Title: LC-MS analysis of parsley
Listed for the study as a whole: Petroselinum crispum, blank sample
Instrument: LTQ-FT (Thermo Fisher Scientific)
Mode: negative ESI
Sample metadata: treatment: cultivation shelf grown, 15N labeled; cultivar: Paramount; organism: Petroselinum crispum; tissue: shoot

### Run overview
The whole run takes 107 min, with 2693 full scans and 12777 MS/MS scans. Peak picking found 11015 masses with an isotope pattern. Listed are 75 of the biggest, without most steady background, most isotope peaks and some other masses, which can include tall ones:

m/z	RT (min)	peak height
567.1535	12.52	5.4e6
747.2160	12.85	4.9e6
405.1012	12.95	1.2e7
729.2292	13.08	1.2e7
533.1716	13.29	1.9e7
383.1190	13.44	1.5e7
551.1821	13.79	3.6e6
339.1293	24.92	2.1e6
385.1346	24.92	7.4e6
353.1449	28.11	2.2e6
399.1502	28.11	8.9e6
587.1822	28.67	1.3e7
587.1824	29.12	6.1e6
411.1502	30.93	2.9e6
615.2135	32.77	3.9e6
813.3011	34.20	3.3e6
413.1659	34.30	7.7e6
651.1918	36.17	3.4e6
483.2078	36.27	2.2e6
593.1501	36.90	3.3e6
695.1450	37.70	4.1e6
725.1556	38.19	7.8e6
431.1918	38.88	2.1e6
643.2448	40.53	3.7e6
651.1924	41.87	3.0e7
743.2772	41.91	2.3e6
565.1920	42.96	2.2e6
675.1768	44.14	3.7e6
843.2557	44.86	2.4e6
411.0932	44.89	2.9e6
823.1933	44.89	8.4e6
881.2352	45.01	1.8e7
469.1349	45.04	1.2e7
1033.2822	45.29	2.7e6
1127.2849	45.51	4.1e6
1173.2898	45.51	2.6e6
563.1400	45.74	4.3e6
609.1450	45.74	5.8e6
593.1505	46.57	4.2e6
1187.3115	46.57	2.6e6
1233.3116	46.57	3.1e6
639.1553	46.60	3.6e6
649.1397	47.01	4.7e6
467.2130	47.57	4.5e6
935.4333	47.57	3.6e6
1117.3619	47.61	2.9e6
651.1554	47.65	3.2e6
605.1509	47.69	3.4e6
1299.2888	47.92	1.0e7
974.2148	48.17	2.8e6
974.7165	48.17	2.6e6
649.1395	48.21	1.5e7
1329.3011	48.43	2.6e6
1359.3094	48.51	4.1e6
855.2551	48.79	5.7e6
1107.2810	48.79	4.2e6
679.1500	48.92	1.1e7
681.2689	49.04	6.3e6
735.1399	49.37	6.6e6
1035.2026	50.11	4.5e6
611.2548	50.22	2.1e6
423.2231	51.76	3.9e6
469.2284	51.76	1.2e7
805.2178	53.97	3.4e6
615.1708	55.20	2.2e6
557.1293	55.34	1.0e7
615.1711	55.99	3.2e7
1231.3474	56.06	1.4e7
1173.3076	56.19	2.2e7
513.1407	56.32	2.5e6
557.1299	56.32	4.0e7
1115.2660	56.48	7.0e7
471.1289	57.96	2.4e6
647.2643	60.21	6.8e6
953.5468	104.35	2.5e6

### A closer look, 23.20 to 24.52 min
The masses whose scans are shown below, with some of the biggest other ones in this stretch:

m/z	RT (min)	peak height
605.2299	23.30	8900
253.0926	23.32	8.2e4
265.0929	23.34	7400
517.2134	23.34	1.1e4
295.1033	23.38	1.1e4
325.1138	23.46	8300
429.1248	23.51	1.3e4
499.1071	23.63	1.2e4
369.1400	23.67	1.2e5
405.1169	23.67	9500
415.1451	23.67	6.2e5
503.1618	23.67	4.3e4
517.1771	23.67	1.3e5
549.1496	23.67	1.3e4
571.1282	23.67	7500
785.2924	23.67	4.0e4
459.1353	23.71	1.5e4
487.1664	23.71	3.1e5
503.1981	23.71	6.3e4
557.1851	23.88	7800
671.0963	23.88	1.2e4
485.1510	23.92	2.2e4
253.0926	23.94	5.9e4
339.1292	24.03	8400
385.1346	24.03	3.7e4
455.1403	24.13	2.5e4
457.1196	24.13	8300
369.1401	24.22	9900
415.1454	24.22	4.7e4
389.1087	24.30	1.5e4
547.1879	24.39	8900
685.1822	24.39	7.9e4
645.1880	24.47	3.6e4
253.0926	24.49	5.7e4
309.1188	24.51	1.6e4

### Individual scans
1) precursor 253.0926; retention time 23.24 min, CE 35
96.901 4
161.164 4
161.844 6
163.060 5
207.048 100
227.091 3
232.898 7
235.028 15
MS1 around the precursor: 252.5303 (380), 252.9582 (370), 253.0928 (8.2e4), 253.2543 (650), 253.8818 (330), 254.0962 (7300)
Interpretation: Best ion formula, uncertain: C9H17O8-. Some main peaks are unassigned, so the spectrum may be mixed.

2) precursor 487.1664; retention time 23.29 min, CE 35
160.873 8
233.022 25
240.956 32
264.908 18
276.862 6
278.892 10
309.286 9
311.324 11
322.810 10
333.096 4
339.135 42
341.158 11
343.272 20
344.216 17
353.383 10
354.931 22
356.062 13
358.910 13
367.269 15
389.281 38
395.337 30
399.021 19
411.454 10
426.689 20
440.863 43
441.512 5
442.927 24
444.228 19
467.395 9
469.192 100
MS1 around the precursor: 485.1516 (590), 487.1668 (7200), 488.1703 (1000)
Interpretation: Best ion formula, uncertain: C18H31O15-. Some main peaks are unassigned, so the spectrum may be mixed.

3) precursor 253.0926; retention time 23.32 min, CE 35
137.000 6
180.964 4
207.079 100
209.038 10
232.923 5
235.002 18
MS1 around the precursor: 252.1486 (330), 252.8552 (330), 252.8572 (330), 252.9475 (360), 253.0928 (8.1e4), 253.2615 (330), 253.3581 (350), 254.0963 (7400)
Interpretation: Best ion formula, uncertain: C9H17O8-. Some main peaks are unassigned, so the spectrum may be mixed.

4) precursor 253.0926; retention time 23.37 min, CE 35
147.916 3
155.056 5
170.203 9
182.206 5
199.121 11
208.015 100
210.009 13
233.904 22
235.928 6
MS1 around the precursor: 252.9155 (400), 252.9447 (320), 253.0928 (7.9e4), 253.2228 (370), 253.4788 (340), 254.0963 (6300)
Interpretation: Best ion formula, uncertain: C9H17O8-. Some main peaks are unassigned, so the spectrum may be mixed.

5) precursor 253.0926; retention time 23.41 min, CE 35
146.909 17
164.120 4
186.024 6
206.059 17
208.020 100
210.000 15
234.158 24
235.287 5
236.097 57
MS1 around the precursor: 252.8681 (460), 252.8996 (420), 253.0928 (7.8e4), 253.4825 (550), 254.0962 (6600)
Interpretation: Best ion formula, uncertain: C9H17O8-. Some main peaks are unassigned, so the spectrum may be mixed.

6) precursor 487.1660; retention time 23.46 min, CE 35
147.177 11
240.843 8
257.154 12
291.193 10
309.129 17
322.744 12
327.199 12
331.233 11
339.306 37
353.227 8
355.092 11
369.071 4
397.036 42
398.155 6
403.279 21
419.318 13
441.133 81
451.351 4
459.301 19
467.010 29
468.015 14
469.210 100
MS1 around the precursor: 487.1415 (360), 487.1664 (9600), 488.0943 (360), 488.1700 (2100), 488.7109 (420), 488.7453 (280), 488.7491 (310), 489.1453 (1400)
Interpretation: Best ion formula, uncertain: C18H31O15-. This scan alone may not settle the call. Some main peaks are unassigned, so the spectrum may be mixed.

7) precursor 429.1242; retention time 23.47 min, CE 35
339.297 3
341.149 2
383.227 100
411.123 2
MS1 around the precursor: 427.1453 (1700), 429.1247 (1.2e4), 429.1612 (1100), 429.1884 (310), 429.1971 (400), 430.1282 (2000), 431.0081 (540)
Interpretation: Best ion formula, uncertain: C15H25O14-. This scan alone may not settle the call. Some main peaks are unassigned, so the spectrum may be mixed.

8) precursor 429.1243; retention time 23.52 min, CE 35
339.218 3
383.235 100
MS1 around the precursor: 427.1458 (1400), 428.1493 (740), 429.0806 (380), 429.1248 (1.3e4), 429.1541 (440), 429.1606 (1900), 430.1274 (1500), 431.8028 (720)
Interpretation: Best ion formula, uncertain: C15H25O14-. This scan alone may not settle the call. Some main peaks are unassigned, so the spectrum may be mixed.

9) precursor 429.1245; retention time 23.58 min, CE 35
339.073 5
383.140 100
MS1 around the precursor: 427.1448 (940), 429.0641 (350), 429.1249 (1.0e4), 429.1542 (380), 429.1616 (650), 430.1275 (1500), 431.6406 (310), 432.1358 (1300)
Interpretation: Best ion formula, uncertain: C15H25O14-. This scan alone may not settle the call. Some main peaks are unassigned, so the spectrum may be mixed.

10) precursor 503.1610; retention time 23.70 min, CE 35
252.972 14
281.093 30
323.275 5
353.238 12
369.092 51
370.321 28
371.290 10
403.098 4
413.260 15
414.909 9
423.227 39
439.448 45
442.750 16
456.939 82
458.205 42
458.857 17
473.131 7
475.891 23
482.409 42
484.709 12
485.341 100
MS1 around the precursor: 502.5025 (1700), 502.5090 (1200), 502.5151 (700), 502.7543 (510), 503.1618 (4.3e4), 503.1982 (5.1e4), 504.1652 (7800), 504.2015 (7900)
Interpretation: Best ion formula, uncertain: C18H31O16-. Some main peaks are unassigned, so the spectrum may be mixed. The spectrum may be mixed.

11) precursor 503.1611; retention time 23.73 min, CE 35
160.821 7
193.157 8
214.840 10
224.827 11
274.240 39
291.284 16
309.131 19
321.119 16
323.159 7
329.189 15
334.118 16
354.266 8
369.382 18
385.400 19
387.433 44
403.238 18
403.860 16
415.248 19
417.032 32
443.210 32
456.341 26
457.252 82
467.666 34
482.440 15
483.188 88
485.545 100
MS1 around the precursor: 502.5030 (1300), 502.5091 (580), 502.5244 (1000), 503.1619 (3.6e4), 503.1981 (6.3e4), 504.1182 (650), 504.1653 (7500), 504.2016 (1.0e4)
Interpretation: Best ion formula, uncertain: C18H31O16-. Some main peaks are unassigned, so the spectrum may be mixed. The spectrum may be mixed.

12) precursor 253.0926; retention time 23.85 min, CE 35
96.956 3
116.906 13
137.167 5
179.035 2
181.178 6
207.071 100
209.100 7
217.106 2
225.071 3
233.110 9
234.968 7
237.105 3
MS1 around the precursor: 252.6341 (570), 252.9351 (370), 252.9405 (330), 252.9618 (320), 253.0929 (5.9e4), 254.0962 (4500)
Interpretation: Ion formula C9H17O8-; adduct and structure open. This scan alone may not settle the call. Some main peaks are unassigned, so the spectrum may be mixed.

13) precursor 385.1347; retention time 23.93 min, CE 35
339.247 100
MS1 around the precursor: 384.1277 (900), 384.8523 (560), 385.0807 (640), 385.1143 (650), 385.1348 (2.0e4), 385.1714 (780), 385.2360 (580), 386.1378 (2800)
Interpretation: Best ion formula, uncertain: C14H25O12-. This ion alone may not settle the call. Some main peaks are unassigned, so the spectrum may be mixed.

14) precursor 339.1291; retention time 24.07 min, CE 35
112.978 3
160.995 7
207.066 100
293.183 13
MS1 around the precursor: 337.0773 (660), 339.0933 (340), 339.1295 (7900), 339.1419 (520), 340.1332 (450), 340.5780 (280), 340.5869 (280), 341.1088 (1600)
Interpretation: Ion C13H23O10-, likely [M-H]- of C13H24O10; structure open. Likely class: Organooxygen compounds. This scan alone may not settle the call.

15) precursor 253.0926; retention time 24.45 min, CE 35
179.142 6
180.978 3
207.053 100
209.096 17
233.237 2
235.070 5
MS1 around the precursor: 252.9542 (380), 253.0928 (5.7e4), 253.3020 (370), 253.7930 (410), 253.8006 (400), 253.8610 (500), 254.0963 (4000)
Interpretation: Best ion formula, uncertain: C9H17O8-.

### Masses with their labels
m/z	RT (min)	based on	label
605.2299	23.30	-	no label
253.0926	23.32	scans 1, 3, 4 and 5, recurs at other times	tentatively C9H17O8- (the spectrum may be mixed) (perhaps background, or a peak's tail)
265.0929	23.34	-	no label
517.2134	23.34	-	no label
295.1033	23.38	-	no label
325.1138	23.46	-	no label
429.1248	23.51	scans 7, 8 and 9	tentatively C15H25O14- (the spectrum may be mixed)
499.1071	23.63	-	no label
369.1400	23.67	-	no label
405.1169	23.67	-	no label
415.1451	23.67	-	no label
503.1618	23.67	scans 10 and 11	tentatively C18H31O16- (the spectrum may be mixed)
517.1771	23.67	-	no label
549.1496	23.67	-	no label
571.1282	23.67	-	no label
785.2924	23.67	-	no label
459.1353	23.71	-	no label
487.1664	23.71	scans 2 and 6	tentatively C18H31O15- (the spectrum may be mixed)
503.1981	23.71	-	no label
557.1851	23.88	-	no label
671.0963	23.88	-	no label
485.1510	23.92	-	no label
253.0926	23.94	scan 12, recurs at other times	probably C9H17O8- (the spectrum may be mixed) (perhaps background, or a peak's tail)
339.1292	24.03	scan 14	probably C13H24O10 [M-H]-
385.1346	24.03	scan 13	tentatively C14H25O12- (the spectrum may be mixed)
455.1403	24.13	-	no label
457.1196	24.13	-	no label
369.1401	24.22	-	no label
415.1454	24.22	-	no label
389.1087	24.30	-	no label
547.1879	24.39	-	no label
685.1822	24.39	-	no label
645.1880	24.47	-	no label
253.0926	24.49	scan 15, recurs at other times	tentatively C9H17O8- (perhaps background, or a peak's tail)
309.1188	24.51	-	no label